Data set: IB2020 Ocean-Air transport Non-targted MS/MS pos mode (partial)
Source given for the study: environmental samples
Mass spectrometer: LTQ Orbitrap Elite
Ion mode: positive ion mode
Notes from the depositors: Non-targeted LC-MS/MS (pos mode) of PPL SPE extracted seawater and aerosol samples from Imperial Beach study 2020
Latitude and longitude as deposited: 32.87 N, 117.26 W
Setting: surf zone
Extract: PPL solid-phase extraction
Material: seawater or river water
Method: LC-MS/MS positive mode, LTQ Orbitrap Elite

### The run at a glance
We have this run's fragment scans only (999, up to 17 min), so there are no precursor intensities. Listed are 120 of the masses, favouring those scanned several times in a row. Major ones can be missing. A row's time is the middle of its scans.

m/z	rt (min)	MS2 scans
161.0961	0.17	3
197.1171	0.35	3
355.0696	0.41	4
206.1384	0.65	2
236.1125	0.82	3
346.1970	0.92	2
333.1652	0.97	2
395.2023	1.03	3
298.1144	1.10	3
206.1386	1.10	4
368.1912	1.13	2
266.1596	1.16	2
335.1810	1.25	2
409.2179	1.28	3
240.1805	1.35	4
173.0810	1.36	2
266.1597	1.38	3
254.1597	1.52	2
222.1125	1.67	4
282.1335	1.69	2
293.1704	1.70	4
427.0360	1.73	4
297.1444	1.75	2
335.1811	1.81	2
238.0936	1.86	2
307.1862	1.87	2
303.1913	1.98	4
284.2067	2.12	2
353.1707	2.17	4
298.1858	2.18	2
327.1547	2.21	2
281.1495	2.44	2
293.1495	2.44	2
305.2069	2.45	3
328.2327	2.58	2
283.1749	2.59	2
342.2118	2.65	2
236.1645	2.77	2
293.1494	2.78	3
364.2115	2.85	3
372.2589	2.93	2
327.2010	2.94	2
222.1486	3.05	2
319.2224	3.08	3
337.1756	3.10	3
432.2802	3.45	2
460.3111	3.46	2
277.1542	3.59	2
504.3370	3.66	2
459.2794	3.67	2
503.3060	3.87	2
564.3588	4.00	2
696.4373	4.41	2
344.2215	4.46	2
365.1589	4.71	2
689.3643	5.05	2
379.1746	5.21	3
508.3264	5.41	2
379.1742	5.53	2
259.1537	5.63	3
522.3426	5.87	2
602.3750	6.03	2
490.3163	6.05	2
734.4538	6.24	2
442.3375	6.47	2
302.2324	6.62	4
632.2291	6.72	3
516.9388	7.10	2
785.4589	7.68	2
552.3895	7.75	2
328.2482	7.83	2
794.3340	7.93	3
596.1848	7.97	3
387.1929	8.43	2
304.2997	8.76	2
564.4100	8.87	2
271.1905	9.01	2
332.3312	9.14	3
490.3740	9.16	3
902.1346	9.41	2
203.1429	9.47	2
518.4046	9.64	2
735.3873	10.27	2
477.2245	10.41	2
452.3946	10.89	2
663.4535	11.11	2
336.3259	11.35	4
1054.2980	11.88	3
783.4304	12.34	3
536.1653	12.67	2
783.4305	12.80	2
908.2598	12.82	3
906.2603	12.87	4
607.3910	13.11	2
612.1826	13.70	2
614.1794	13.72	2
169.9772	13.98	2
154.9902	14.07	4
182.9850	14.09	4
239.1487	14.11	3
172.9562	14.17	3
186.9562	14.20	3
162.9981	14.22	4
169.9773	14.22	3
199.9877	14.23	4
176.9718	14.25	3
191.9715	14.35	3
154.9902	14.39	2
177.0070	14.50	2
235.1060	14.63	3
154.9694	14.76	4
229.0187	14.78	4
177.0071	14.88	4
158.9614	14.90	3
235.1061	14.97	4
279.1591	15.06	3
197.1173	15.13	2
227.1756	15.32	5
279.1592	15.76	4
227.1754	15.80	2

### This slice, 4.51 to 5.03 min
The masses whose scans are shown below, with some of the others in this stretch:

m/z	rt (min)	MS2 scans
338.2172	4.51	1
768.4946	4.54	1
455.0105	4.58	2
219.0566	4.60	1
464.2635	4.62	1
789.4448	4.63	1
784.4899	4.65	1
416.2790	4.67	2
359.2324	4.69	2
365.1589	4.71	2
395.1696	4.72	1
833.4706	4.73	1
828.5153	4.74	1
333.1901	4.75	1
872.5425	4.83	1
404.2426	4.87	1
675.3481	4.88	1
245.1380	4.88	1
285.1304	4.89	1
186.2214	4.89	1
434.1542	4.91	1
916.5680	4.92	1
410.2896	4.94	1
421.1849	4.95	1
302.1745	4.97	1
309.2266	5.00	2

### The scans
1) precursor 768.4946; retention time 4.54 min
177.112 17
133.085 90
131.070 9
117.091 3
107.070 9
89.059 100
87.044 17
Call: C34H74NO17+; most likely C34H70O17 as [M+NH4]+. No structure assigned. Likely class: Organooxygen compounds.
Structure candidates for C34H70O17 [M+NH4]+, most likely first: 0.07 CCC(CO)(COCCOCCOCCOCCOCCOCCOCCO)COCCOCCOCCOCCOCCOCCOCCO (in silico) | 0.04 CCC(COCCOCCOCCOCCO)(COCCOCCOCCOCCOCCO)COCCOCCOCCOCCOCCO (in silico) | 0.89 other
Peak formulas, by exact mass: 87.044 = C4H7O2+ | 89.059 = C4H9O2+ | 107.070 = C4H11O3+ | 131.070 = C6H11O3+ | 133.085 = C6H13O3+ | 177.112 = C8H17O4+

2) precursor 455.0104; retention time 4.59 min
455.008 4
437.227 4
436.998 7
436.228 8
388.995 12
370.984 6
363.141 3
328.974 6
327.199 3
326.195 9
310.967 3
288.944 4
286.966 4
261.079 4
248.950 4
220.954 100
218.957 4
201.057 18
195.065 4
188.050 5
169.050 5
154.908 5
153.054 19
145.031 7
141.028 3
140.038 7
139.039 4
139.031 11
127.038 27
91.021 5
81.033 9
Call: Low-mass fragments fit 169.050 C9H5N4+, 153.054 C8H9O3+, 127.038 C6H7O3+, 81.033 C5H5O+. No formula scored well. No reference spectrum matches.

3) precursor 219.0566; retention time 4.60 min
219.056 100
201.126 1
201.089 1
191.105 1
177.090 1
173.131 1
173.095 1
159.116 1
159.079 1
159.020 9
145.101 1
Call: Tentative composition C12H12O2P+.

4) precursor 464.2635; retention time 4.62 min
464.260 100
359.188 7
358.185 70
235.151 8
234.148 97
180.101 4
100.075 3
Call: Tentative composition C25H38NO7+.
Peak formulas, by exact mass: 180.101 = C10H14NO2+ | 234.148 = C14H20NO2+ | 358.185 = C17H28NO7+ | 464.260 = precursor

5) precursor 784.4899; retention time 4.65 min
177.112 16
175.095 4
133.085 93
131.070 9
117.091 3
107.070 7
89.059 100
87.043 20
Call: [M+NH4]+ of C34H70O18, probably HO-PEG17-OH, OCCOCCOCCOCCOCCOCCOCCOCCOCCOCCOCCOCCOCCOCCOCCOCCOCCO.
Structure candidates for C34H70O18 [M+NH4]+, most likely first: 0.87 HO-PEG17-OH, OCCOCCOCCOCCOCCOCCOCCOCCOCCOCCOCCOCCOCCOCCOCCOCCOCCO | 0.13 other
Peak formulas, by exact mass: 87.043 = C4H7O2+ | 89.059 = C4H9O2+ (piece *CCOCCO) | 107.070 = C4H11O3+ (piece *OCCOCCO) | 131.070 = C6H11O3+ | 133.085 = C6H13O3+ (piece *CCOCCOCCO) | 175.095 = C8H15O4+ | 177.112 = C8H17O4+ (piece *CCOCCOCCOCCO)

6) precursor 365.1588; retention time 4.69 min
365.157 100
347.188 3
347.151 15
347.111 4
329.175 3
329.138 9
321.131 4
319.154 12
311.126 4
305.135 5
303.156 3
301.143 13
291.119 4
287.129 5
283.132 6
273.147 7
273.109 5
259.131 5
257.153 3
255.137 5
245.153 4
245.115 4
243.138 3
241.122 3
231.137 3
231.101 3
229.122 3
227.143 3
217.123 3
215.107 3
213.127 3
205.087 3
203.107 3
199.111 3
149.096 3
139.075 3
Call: C19H25O7+; most likely C19H24O7 as [M+H]+. No structure assigned.

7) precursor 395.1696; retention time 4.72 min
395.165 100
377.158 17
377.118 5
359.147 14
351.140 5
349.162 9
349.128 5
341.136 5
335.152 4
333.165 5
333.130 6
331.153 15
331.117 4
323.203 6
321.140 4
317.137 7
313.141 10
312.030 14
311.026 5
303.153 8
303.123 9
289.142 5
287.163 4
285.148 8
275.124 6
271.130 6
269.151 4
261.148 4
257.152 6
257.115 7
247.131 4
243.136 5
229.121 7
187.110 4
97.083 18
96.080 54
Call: Likely metal adduct ion.

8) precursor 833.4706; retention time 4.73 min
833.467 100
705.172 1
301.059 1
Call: Tentative composition C36H74NaO19+. A better scan would help confirm this.

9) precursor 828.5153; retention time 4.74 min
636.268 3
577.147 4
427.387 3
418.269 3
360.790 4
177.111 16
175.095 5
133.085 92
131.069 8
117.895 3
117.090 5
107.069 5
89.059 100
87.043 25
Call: [M+NH4]+ of C36H74O19; best candidate, uncertain: OCCOCCOCCOCCOCCOCCOCCOCCOCCOCCOCCOCCOCCOCCOCCOCCOCCOCCO. Likely class: Organooxygen compounds.
Structure candidates for C36H74O19 [M+NH4]+, most likely first: 0.69 OCCOCCOCCOCCOCCOCCOCCOCCOCCOCCOCCOCCOCCOCCOCCOCCOCCOCCO | 0.31 other
Peak formulas, by exact mass: 87.043 = C4H7O2+ | 89.059 = C4H9O2+ | 107.069 = C4H11O3+ | 117.090 = C6H13O2+ | 131.069 = C6H11O3+ | 133.085 = C6H13O3+ | 177.111 = C8H17O4+

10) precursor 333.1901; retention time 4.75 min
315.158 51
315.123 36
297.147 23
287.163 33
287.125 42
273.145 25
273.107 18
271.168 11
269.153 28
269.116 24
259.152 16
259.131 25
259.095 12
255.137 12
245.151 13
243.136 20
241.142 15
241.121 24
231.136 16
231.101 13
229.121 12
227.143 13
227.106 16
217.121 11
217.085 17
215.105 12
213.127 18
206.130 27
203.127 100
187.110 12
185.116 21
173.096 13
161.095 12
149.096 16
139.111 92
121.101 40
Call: C16H29O7+; most likely C16H28O7 as [M+H]+. No structure assigned. A better scan would help confirm this.
Structure candidates for C16H28O7 [M+H]+, most likely first: 0.15 O=C1CCCCCCC(=O)OCCOCCOCCOCCO1 (in silico) | 0.85 other
Peak formulas, by exact mass: 121.101 = C9H13+ | 139.111 = C9H15O+ | 149.096 = C10H13O+ | 161.095 = C11H13O+ | 173.096 = C12H13O+ | 185.116 = C10H17O3+ | 187.110 = C13H15O+ | 203.127 = C10H19O4+ | 206.130 = C13H18O2+• | 213.127 = C15H17O+ | 215.105 = C14H15O2+ | 217.085 = C13H13O3+ | 217.121 = C14H17O2+ | 229.121 = C15H17O2+ | 231.101 = C14H15O3+ | 241.142 = C13H21O4+ (C3H8O3 lost) | 243.136 = C16H19O2+ | 259.152 = C13H23O5+ (C3H6O2 lost)

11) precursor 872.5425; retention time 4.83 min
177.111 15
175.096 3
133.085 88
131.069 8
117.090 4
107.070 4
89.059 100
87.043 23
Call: [M+NH4]+ of C38H78O20, probably OCCOCCOCCOCCOCCOCCOCCOCCOCCOCCOCCOCCOCCOCCOCCOCCOCCOCCOCCO. Likely class: Organooxygen compounds.
Structure candidates for C38H78O20 [M+NH4]+, most likely first: 0.73 OCCOCCOCCOCCOCCOCCOCCOCCOCCOCCOCCOCCOCCOCCOCCOCCOCCOCCOCCO | 0.27 other
Peak formulas, by exact mass: 87.043 = C4H7O2+ | 89.059 = C4H9O2+ (piece *CCOCCO) | 131.069 = C6H11O3+ | 133.085 = C6H13O3+ (piece *CCOCCOCCO) | 177.111 = C8H17O4+ (piece *CCOCCOCCOCCO)

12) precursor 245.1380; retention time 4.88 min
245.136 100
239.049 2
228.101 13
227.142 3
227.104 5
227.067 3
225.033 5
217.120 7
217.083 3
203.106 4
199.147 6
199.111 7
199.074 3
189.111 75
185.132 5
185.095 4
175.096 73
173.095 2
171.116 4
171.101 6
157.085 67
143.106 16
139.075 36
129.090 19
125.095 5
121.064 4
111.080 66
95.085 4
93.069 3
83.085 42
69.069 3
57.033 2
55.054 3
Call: Losses from the precursor: C6H10O5 to 83.085. Candidate ion formulas, none certain: C12H21O5+, score 0.65. If right, neutral C12H20O5, [M+H]+. Assuming C12H21O5+: fragment formulas: 189.111 C9H17O4+, 175.096 C8H15O4+, 171.101 C9H15O3+, 157.085 C8H13O3+, 143.106 C8H15O2+, 139.075 C8H11O2+, 129.090 C7H13O2+, 125.095 C8H13O+, 121.064 C8H9O+, 111.080 C7H11O+, 95.085 C7H11+, 83.085 C6H11+. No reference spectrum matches.

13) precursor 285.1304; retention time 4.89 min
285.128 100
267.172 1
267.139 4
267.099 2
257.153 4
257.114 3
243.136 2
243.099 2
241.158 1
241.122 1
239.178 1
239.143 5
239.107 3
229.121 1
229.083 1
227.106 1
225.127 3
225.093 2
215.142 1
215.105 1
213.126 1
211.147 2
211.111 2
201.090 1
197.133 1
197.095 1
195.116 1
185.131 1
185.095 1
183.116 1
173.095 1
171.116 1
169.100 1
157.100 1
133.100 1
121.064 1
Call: Reads as calcium adduct ion (CaC12H25N2OS+).

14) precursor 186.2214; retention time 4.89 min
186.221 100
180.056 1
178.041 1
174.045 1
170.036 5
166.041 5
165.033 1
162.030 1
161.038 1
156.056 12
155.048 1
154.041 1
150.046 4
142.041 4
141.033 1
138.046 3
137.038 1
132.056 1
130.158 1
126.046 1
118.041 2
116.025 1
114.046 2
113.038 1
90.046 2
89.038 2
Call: Tentative composition C12H28N+. The call may need more than this one scan.

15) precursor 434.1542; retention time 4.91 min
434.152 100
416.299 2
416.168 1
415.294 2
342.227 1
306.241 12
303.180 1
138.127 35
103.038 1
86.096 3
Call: Low-mass fragments fit 138.127 C9H16N+, 86.096 C5H12N+. No formula scored well. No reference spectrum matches.

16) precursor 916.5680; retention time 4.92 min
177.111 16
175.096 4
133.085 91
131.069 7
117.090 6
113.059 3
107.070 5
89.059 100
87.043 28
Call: [M+NH4]+ of C40H82O21, probably OCCOCCOCCOCCOCCOCCOCCOCCOCCOCCOCCOCCOCCOCCOCCOCCOCCOCCOCCOCCO. Likely class: Organooxygen compounds.
Structure candidates for C40H82O21 [M+NH4]+, most likely first: 0.76 OCCOCCOCCOCCOCCOCCOCCOCCOCCOCCOCCOCCOCCOCCOCCOCCOCCOCCOCCOCCO | 0.24 other
Peak formulas, by exact mass: 87.043 = C4H7O2+ | 89.059 = C4H9O2+ (piece *CCOCCO) | 107.070 = C4H11O3+ (piece *OCCOCCO) | 117.090 = C6H13O2+ | 131.069 = C6H11O3+ | 133.085 = C6H13O3+ (piece *CCOCCOCCO) | 175.096 = C8H15O4+ | 177.111 = C8H17O4+ (piece *CCOCCOCCOCCO)

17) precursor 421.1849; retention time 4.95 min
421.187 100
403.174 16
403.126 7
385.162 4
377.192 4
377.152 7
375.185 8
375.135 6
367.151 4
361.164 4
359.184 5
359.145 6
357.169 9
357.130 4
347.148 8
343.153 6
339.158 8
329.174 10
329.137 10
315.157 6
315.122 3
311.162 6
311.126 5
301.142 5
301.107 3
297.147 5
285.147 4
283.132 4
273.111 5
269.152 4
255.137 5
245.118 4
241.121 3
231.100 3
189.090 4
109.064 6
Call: Losses from the precursor: 2 H2O to 385.162, 3 H2O to 367.151, C6H12O6 to 241.121. Candidate ion formulas, none certain: C22H29O8+, score 0.86. If right, neutral C22H28O8, [M+H]+. Assuming C22H29O8+: assigned product ions: 403.174 C22H27O7+, 385.162 C22H25O6+, 367.151 C22H23O5+, 361.164 C20H25O6+, 359.184 C21H27O5+, 347.148 C19H23O6+, 343.153 C20H23O5+, 339.158 C21H23O4+, 329.174 C20H25O4+, 329.137 C19H21O5+, 315.157 C19H23O4+, 315.122 C18H19O5+, 311.162 C20H23O3+, 311.126 C19H19O4+, 301.142 C18H21O4+, 297.147 C19H21O3+, 285.147 C18H21O3+, 283.132 C18H19O3+, 273.111 C16H17O4+, 269.152 C18H21O2+, 255.137 C17H19O2+, 241.121 C16H17O2+, 231.100 C14H15O3+, 189.090 C12H13O2+, 109.064 C7H9O+. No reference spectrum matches.

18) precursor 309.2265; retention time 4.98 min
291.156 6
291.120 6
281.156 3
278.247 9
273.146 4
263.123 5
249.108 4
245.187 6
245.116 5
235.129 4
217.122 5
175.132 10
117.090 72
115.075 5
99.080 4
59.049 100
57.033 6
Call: C15H33O6+; most likely C15H32O6 as [M+H]+. No structure assigned. A better scan would help confirm this.
Peak formulas, by exact mass: 57.033 = C3H5O+ | 59.049 = C3H7O+ | 99.080 = C6H11O+ | 115.075 = C6H11O2+ | 117.090 = C6H13O2+ | 175.132 = C9H19O3+

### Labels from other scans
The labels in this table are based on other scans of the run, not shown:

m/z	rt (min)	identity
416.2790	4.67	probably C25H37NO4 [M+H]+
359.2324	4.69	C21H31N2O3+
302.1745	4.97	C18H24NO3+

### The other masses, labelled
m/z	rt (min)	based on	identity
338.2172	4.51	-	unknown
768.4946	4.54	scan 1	probably C34H70O17 [M+NH4]+, in a PEG-type series, so probably a contaminant
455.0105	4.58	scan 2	unknown
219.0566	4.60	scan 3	tentatively C12H12O2P+
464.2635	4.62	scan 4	tentatively C25H38NO7+
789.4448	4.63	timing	probably [M+Na]+ of the molecule that gives 784.4899 (likely HO-PEG17-OH), usually a lab contaminant
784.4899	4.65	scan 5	likely HO-PEG17-OH, C34H70O18 [M+NH4]+, usually a lab contaminant
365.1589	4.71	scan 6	probably C19H24O7 [M+H]+
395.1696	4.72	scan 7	probably a metal adduct ion
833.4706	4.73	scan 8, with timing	probably [M+Na]+ of the molecule that gives 828.5153 (C36H74O19), usually a lab contaminant
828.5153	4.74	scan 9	tentatively OCCOCCOCCOCCOCCOCCOCCOCCOCCOCCOCCOCCOCCOCCOCCOCCOCCOCCO, C36H74O19 [M+NH4]+, usually a lab contaminant
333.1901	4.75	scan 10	probably C16H28O7 [M+H]+
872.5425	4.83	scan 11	likely OCCOCCOCCOCCOCCOCCOCCOCCOCCOCCOCCOCCOCCOCCOCCOCCOCCOCCOCCO, C38H78O20 [M+NH4]+, usually a lab contaminant
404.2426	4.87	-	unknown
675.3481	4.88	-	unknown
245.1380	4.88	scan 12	unknown
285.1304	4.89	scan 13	probably a calcium adduct ion
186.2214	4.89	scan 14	tentatively C12H28N+
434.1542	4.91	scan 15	unknown
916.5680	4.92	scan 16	likely OCCOCCOCCOCCOCCOCCOCCOCCOCCOCCOCCOCCOCCOCCOCCOCCOCCOCCOCCOCCO, C40H82O21 [M+NH4]+, usually a lab contaminant
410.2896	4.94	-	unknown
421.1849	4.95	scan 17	unknown
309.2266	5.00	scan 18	probably C15H32O6 [M+H]+

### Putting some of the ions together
- At 4.65 min, 2 masses probably come from one molecule, likely HO-PEG17-OH (C34H70O18), usually a lab contaminant: 784.4899 [M+NH4]+ and 789.4448 [M+Na]+.
- At 4.74 min, 2 masses probably come from one molecule, tentatively OCCOCCOCCOCCOCCOCCOCCOCCOCCOCCOCCOCCOCCOCCOCCOCCOCCOCCO (C36H74O19), usually a lab contaminant: 828.5153 [M+NH4]+ and 833.4706 [M+Na]+.